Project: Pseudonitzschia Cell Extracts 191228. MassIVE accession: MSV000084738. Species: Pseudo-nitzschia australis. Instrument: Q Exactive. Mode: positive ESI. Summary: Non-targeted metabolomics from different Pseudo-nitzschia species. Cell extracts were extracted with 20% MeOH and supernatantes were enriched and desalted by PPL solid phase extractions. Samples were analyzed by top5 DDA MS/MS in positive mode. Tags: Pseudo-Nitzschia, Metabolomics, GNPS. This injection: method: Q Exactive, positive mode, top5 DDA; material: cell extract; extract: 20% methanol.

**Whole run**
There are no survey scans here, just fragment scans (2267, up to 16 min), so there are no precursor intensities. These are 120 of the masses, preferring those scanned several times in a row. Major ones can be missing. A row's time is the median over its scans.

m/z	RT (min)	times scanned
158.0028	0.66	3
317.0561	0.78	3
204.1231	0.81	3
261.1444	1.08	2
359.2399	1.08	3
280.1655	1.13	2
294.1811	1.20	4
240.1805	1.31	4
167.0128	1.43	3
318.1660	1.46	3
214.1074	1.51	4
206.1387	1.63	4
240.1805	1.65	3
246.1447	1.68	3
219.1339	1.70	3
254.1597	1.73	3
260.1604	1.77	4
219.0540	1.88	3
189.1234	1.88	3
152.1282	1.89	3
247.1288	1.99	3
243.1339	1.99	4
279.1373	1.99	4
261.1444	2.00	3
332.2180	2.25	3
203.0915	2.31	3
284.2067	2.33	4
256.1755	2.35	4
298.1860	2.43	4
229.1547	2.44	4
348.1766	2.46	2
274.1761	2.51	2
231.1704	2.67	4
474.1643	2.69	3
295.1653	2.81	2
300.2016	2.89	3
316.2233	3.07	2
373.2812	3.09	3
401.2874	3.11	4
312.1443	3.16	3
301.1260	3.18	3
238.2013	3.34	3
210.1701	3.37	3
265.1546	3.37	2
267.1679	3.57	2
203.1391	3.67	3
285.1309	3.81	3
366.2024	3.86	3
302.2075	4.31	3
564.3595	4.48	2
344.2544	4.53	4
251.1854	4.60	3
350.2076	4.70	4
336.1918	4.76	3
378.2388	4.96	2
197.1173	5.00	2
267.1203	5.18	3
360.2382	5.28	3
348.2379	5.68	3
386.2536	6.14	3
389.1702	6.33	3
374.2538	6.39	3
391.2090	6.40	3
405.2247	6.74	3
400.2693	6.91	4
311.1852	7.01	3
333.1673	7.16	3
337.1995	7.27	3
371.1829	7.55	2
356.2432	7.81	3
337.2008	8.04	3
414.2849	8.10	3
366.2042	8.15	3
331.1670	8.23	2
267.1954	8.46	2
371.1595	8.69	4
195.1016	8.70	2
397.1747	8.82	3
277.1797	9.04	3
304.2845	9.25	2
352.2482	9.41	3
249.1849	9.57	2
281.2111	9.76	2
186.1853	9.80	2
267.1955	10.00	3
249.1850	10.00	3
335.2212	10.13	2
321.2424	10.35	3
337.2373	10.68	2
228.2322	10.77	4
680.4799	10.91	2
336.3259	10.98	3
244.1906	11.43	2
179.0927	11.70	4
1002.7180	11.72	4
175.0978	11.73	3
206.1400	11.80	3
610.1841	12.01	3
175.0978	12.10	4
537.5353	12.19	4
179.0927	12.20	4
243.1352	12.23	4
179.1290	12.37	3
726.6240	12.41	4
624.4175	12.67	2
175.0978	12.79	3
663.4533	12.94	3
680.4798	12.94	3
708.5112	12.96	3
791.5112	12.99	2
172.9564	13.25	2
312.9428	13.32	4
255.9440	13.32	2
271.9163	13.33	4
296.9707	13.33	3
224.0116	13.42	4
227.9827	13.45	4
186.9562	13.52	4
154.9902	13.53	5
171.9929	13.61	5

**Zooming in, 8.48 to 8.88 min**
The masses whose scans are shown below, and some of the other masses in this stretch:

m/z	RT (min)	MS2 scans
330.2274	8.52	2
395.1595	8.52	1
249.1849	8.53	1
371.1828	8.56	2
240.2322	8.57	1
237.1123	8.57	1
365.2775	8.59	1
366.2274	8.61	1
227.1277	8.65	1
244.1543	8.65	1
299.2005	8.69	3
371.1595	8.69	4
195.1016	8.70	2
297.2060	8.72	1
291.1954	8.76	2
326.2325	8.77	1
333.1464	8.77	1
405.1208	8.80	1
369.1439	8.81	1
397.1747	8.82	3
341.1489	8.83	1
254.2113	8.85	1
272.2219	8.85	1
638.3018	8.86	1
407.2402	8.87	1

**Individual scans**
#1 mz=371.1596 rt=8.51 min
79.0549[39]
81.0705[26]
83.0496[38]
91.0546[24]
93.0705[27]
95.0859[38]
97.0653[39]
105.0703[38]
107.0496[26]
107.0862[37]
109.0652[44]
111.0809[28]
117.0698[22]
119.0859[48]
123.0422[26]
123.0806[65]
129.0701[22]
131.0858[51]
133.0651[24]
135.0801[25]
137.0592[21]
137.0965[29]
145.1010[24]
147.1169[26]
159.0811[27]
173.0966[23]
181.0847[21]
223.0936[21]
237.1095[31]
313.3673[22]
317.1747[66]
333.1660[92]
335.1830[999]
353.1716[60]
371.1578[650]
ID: Losses from the precursor: HCl to 335.1830. Small ions: 131.0858 C10H11+, 123.0806 C8H11O+.

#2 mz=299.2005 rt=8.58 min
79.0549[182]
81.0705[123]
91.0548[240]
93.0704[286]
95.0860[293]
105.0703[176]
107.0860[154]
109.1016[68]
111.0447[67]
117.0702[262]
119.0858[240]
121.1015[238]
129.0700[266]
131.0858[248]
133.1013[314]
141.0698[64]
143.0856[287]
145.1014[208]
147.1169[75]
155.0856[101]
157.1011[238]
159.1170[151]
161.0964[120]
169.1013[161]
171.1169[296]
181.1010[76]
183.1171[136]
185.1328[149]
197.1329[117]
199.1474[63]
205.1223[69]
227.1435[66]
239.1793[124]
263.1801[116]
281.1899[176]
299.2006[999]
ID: The ion is C20H27O2+. Estimated probability 1.00.
Assigned peaks:
- 299.2006 C20H27O2+ precursor
- 281.1899 C20H25O+ loss of H2O
- 263.1801 C20H23+ loss of 2 H2O
- 239.1793 C18H23+ loss of C2H4O2
- 227.1435 C16H19O+ loss of C4H8O
- 205.1223 C13H17O2+ loss of C7H10
- 197.1329 C15H17+
- 185.1328 C14H17+
- 183.1171 C14H15+
- 181.1010 C14H13+
- 171.1169 C13H15+
- 169.1013 C13H13+
- 161.0964 C11H13O+
- 159.1170 C12H15+
- 157.1011 C12H13+
- 155.0856 C12H11+
- 147.1169 C11H15+
- 145.1014 C11H13+
- 143.0856 C11H11+
- 141.0698 C11H9+
- 133.1013 C10H13+
- 131.0858 C10H11+
- 129.0700 C10H9+
- 121.1015 C9H13+
- 119.0858 C9H11+
- 117.0702 C9H9+
- 111.0447 C6H7O2+
- 109.1016 C8H13+
- 107.0860 C8H11+
- 105.0703 C8H9+
- 95.0860 C7H11+
- 93.0704 C7H9+
- 91.0548 C7H7+
- 81.0705 C6H9+
- 79.0549 C6H7+

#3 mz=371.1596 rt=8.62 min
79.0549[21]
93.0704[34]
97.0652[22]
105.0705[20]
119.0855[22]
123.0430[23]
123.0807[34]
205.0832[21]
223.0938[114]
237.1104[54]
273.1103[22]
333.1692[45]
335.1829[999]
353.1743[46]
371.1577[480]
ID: Likely formula C17H29ClO5 ([M+Na]+, ion C17H29ClNaO5+). Estimated probability 0.95.
Assigned peaks:
- 371.1577 C17H29ClNaO5+ precursor
- 335.1829 C17H28NaO5+ loss of HCl
- 237.1104 C11H18NaO4+
- 223.0938 C10H16NaO4+

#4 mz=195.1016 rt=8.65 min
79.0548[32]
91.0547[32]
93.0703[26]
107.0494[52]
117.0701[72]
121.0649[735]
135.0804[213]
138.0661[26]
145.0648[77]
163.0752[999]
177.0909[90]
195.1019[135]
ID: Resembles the [M+H-H2O]+ spectrum of Vanylglycol (COc1cc(C(O)CO)ccc1O, m/z 167.0703); the precursor differs by +C2H4. That gives C11H15O3+. The scaffold is a hypothesis.
Assigned peaks:
- 195.1019 C11H15O3+ precursor
- 177.0909 C11H13O2+ loss of H2O
- 163.0752 C10H11O2+ loss of CH4O
- 135.0804 C9H11O+ loss of C2H4O2
- 121.0649 C8H9O+ loss of C3H6O2
- 107.0494 C7H7O+ loss of C4H8O2
- 91.0547 C7H7+
- 79.0548 C6H7+

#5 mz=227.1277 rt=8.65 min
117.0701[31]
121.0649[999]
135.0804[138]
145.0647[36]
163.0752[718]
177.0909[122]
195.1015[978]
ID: Likely formula C12H18O4 ([M+H]+, ion C12H19O4+). Estimated probability 0.98.
Assigned peaks:
- 195.1015 C11H15O3+ loss of CH4O
- 177.0909 C11H13O2+
- 163.0752 C10H11O2+
- 135.0804 C9H11O+ loss of C3H8O3
- 121.0649 C8H9O+

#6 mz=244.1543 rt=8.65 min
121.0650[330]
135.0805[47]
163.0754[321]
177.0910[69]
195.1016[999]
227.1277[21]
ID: Appears at about the same time as scan 5, and together they fit one molecule, C12H18O4, as [M+H]+ there and [M+NH4]+ here. That would make the ion C12H22NO4+.
Assigned peaks:
- 195.1016 C11H15O3+
- 177.0910 C11H13O2+
- 163.0754 C10H11O2+
- 135.0805 C9H11O+
- 121.0650 C8H9O+

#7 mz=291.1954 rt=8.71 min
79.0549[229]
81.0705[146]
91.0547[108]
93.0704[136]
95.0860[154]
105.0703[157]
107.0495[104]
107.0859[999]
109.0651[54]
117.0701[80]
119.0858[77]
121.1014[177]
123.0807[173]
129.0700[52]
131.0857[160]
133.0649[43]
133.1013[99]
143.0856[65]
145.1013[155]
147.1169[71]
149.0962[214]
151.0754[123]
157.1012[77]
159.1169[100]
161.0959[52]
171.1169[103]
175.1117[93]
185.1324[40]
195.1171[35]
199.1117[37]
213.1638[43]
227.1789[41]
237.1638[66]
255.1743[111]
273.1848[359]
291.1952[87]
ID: The ion is C18H27O3+. Estimated probability 1.00.
Assigned peaks:
- 291.1952 C18H27O3+ precursor
- 273.1848 C18H25O2+ loss of H2O
- 255.1743 C18H23O+ loss of 2 H2O
- 237.1638 C18H21+ loss of 3 H2O
- 227.1789 C17H23+ loss of CH2O2 + H2O
- 213.1638 C16H21+ loss of C2H6O3
- 175.1117 C12H15O+
- 171.1169 C13H15+
- 161.0959 C11H13O+
- 159.1169 C12H15+
- 157.1012 C12H13+
- 151.0754 C9H11O2+
- 149.0962 C10H13O+
- 147.1169 C11H15+
- 145.1013 C11H13+
- 143.0856 C11H11+
- 133.1013 C10H13+
- 133.0649 C9H9O+
- 131.0857 C10H11+
- 129.0700 C10H9+
- 123.0807 C8H11O+
- 121.1014 C9H13+
- 119.0858 C9H11+
- 117.0701 C9H9+
- 109.0651 C7H9O+
- 107.0859 C8H11+
- 107.0495 C7H7O+
- 105.0703 C8H9+
- 95.0860 C7H11+
- 93.0704 C7H9+
- 91.0547 C7H7+
- 81.0705 C6H9+
- 79.0549 C6H7+

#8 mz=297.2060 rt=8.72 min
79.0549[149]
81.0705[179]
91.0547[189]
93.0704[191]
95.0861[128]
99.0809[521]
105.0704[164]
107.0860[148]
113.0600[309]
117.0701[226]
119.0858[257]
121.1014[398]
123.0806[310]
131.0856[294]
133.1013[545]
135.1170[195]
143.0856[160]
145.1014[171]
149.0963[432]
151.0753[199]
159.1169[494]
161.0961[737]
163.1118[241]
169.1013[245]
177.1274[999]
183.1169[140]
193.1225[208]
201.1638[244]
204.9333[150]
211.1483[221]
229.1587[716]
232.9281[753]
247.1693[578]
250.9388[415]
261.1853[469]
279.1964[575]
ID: The ion is C17H29O4+. Estimated probability 0.96.
Assigned peaks:
- 279.1964 C17H27O3+ loss of H2O
- 261.1853 C17H25O2+ loss of 2 H2O
- 247.1693 C16H23O2+
- 229.1587 C16H21O+
- 211.1483 C16H19+
- 201.1638 C15H21+
- 193.1225 C12H17O2+
- 183.1169 C14H15+
- 177.1274 C12H17O+
- 163.1118 C11H15O+
- 161.0961 C11H13O+
- 159.1169 C12H15+
- 151.0753 C9H11O2+
- 149.0963 C10H13O+
- 145.1014 C11H13+
- 143.0856 C11H11+
- 135.1170 C10H15+
- 133.1013 C10H13+
- 131.0856 C10H11+
- 123.0806 C8H11O+
- 121.1014 C9H13+
- 119.0858 C9H11+
- 117.0701 C9H9+
- 113.0600 C6H9O2+
- 107.0860 C8H11+
- 105.0704 C8H9+
- 99.0809 C6H11O+
- 95.0861 C7H11+
- 93.0704 C7H9+
- 91.0547 C7H7+
- 81.0705 C6H9+
- 79.0549 C6H7+

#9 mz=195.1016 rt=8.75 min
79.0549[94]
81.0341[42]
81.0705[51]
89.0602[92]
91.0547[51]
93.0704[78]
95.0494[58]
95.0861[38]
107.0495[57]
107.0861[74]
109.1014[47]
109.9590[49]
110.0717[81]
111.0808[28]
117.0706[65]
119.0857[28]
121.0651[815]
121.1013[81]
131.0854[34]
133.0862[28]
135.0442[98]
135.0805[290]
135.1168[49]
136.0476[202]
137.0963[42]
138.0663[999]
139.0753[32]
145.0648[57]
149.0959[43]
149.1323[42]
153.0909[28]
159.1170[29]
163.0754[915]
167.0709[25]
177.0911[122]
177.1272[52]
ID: The ion is C11H15O3+. Estimated probability 1.00.
Assigned peaks:
- 177.0911 C11H13O2+ loss of H2O
- 163.0754 C10H11O2+ loss of CH4O
- 149.0959 C10H13O+ loss of CH2O2
- 145.0648 C10H9O+
- 137.0963 C9H13O+ loss of C2H2O2
- 135.0805 C9H11O+ loss of C2H4O2
- 135.0442 C8H7O2+ loss of C3H8O
- 121.1013 C9H13+ loss of C2H2O3
- 121.0651 C8H9O+ loss of C3H6O2
- 117.0706 C9H9+ loss of C2H6O3
- 109.1014 C8H13+ loss of C3H2O3
- 107.0861 C8H11+ loss of C3H4O3
- 107.0495 C7H7O+ loss of C4H8O2
- 95.0494 C6H7O+
- 93.0704 C7H9+
- 91.0547 C7H7+
- 81.0705 C6H9+
- 81.0341 C5H5O+
- 79.0549 C6H7+

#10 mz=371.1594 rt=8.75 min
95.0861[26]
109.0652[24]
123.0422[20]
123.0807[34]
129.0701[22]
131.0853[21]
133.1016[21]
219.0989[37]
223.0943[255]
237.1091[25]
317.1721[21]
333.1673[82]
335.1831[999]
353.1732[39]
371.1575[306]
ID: Likely formula C17H29ClO5 ([M+Na]+, ion C17H29ClNaO5+). Estimated probability 0.95.
Assigned peaks:
- 371.1575 C17H29ClNaO5+ precursor
- 335.1831 C17H28NaO5+ loss of HCl
- 223.0943 C10H16NaO4+

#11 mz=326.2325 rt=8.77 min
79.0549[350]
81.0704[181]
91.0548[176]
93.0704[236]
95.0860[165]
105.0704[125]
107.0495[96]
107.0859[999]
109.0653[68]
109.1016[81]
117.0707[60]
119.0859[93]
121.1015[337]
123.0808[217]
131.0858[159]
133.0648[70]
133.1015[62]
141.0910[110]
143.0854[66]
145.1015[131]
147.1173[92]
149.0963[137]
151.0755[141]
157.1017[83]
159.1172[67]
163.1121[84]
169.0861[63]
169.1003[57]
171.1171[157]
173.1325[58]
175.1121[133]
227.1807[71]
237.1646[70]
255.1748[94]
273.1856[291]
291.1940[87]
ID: Likely formula C18H28O4 ([M+NH4]+, ion C18H32NO4+). Estimated probability 0.96.
Assigned peaks:
- 273.1856 C18H25O2+ loss of 2 H2O + NH3
- 255.1748 C18H23O+
- 237.1646 C18H21+
- 227.1807 C17H23+
- 175.1121 C12H15O+
- 173.1325 C13H17+
- 171.1171 C13H15+
- 169.0861 C9H13O3+
- 163.1121 C11H15O+
- 159.1172 C12H15+
- 157.1017 C12H13+
- 151.0755 C9H11O2+
- 149.0963 C10H13O+
- 147.1173 C11H15+
- 145.1015 C11H13+
- 143.0854 C11H11+
- 141.0910 C8H13O2+
- 133.1015 C10H13+
- 133.0648 C9H9O+
- 131.0858 C10H11+
- 123.0808 C8H11O+
- 121.1015 C9H13+
- 119.0859 C9H11+
- 117.0707 C9H9+
- 109.1016 C8H13+
- 109.0653 C7H9O+
- 107.0859 C8H11+
- 107.0495 C7H7O+
- 105.0704 C8H9+
- 95.0860 C7H11+
- 93.0704 C7H9+
- 91.0548 C7H7+
- 81.0704 C6H9+
- 79.0549 C6H7+

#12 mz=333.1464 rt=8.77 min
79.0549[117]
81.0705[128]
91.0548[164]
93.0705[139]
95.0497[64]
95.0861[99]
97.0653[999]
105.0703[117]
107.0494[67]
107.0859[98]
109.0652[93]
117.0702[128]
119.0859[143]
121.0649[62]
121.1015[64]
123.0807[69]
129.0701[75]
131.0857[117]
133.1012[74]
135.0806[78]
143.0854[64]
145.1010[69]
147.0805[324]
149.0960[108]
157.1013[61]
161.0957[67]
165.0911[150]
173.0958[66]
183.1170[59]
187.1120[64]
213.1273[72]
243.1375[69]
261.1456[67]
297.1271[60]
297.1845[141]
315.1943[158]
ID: Tentative composition C17H26KO4+. Estimated probability 0.58.
Assigned peaks:
- 243.1375 C16H19O2+
- 213.1273 C15H17O+
- 187.1120 C13H15O+
- 183.1170 C14H15+
- 173.0958 C12H13O+
- 165.0911 C10H13O2+
- 161.0957 C11H13O+
- 157.1013 C12H13+
- 149.0960 C10H13O+
- 147.0805 C10H11O+
- 145.1010 C11H13+
- 143.0854 C11H11+
- 135.0806 C9H11O+
- 133.1012 C10H13+
- 131.0857 C10H11+
- 129.0701 C10H9+
- 123.0807 C8H11O+
- 121.1015 C9H13+
- 121.0649 C8H9O+
- 119.0859 C9H11+
- 117.0702 C9H9+
- 109.0652 C7H9O+
- 107.0859 C8H11+
- 107.0494 C7H7O+
- 105.0703 C8H9+
- 97.0653 C6H9O+
- 95.0861 C7H11+
- 95.0497 C6H7O+
- 93.0705 C7H9+
- 91.0548 C7H7+
- 81.0705 C6H9+
- 79.0549 C6H7+

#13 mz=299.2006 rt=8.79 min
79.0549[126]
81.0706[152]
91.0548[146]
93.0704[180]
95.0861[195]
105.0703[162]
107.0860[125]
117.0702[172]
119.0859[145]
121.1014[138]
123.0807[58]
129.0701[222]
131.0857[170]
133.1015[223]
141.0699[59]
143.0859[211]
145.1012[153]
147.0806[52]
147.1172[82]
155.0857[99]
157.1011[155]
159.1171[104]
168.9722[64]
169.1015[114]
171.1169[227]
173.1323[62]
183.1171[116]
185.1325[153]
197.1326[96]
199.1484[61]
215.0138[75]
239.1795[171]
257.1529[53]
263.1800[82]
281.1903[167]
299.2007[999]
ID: The ion is C20H27O2+. Estimated probability 1.00.
Assigned peaks:
- 299.2007 C20H27O2+ precursor
- 281.1903 C20H25O+ loss of H2O
- 263.1800 C20H23+ loss of 2 H2O
- 239.1795 C18H23+ loss of C2H4O2
- 199.1484 C15H19+
- 197.1326 C15H17+
- 185.1325 C14H17+
- 183.1171 C14H15+
- 173.1323 C13H17+
- 171.1169 C13H15+
- 169.1015 C13H13+
- 159.1171 C12H15+
- 157.1011 C12H13+
- 155.0857 C12H11+
- 147.1172 C11H15+
- 147.0806 C10H11O+
- 145.1012 C11H13+
- 143.0859 C11H11+
- 141.0699 C11H9+
- 133.1015 C10H13+
- 131.0857 C10H11+
- 129.0701 C10H9+
- 123.0807 C8H11O+
- 121.1014 C9H13+
- 119.0859 C9H11+
- 117.0702 C9H9+
- 107.0860 C8H11+
- 105.0703 C8H9+
- 95.0861 C7H11+
- 93.0704 C7H9+
- 91.0548 C7H7+
- 81.0706 C6H9+
- 79.0549 C6H7+

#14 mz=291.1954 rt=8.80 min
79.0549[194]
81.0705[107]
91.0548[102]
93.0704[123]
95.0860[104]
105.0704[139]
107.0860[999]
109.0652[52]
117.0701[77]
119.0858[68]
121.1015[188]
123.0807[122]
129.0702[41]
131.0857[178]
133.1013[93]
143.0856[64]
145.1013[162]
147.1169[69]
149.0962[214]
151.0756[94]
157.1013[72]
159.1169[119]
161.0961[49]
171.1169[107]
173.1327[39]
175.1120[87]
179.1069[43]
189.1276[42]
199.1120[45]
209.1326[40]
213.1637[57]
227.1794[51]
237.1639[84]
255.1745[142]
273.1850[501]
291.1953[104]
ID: Comes out with scan 11, and together they fit one molecule, C18H28O4, as [M+NH4]+ there and [M+H-H2O]+ here. So this ion is probably C18H27O3+.
Assigned peaks:
- 291.1953 C18H27O3+ precursor
- 273.1850 C18H25O2+ loss of H2O
- 255.1745 C18H23O+ loss of 2 H2O
- 237.1639 C18H21+ loss of 3 H2O
- 227.1794 C17H23+ loss of CH2O2 + H2O
- 213.1637 C16H21+ loss of C2H6O3
- 189.1276 C13H17O+
- 179.1069 C11H15O2+
- 175.1120 C12H15O+
- 171.1169 C13H15+
- 161.0961 C11H13O+
- 159.1169 C12H15+
- 157.1013 C12H13+
- 151.0756 C9H11O2+
- 149.0962 C10H13O+
- 147.1169 C11H15+
- 145.1013 C11H13+
- 143.0856 C11H11+
- 133.1013 C10H13+
- 131.0857 C10H11+
- 129.0702 C10H9+
- 123.0807 C8H11O+
- 121.1015 C9H13+
- 119.0858 C9H11+
- 117.0701 C9H9+
- 109.0652 C7H9O+
- 107.0860 C8H11+
- 105.0704 C8H9+
- 95.0860 C7H11+
- 93.0704 C7H9+
- 91.0548 C7H7+
- 81.0705 C6H9+
- 79.0549 C6H7+

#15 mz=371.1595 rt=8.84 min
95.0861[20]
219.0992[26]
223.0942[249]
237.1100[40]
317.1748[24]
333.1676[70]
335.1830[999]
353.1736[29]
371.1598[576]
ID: Likely formula C17H29ClO5 ([M+Na]+, ion C17H29ClNaO5+). Estimated probability 0.96.
Assigned peaks:
- 371.1598 C17H29ClNaO5+ precursor
- 335.1830 C17H28NaO5+ loss of HCl
- 237.1100 C11H18NaO4+
- 223.0942 C10H16NaO4+

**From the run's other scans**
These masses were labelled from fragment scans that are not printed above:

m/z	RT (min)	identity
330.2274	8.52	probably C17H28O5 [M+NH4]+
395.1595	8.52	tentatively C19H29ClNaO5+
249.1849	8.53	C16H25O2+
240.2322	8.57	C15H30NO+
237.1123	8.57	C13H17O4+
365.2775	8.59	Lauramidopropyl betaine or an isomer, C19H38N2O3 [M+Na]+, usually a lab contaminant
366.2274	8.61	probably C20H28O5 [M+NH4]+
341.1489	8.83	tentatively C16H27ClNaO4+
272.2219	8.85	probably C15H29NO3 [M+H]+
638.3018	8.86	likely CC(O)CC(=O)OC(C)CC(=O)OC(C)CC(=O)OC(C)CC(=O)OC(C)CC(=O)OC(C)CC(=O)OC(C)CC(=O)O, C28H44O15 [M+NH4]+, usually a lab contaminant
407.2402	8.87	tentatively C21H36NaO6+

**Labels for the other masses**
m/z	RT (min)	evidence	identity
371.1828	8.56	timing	probably [M+Na]+ of the molecule that gives 366.2274 (C20H28O5)
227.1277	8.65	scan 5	probably C12H18O4 [M+H]+
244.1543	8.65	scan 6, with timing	probably [M+NH4]+ of the molecule that gives 227.1277 (C12H18O4)
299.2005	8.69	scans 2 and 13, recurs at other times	C20H27O2+ (perhaps background, or a peak's tail)
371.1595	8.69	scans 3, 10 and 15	probably C17H29ClO5 [M+Na]+
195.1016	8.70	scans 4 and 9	C11H15O3+
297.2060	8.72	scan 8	C17H29O4+
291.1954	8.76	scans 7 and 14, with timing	probably [M+H-H2O]+ of the molecule that gives 326.2325 (C18H28O4)
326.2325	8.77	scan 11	probably C18H28O4 [M+NH4]+
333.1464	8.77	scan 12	tentatively C17H26KO4+
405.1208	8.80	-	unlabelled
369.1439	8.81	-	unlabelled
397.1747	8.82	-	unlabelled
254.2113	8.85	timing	probably [M+H-H2O]+ of the molecule that gives 272.2219 (C15H29NO3)

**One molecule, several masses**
- At 8.61 min, 2 masses probably come from one molecule, C20H28O5: 366.2274 [M+NH4]+ and 371.1828 [M+Na]+.
- At 8.65 min, 2 masses probably come from one molecule, C12H18O4: 227.1277 [M+H]+ and 244.1543 [M+NH4]+.
- At 8.77 min, 2 masses probably come from one molecule, C18H28O4: 326.2325 [M+NH4]+ and 291.1954 [M+H-H2O]+.
- At 8.85 min, 2 masses probably come from one molecule, C15H29NO3: 272.2219 [M+H]+ and 254.2113 [M+H-H2O]+.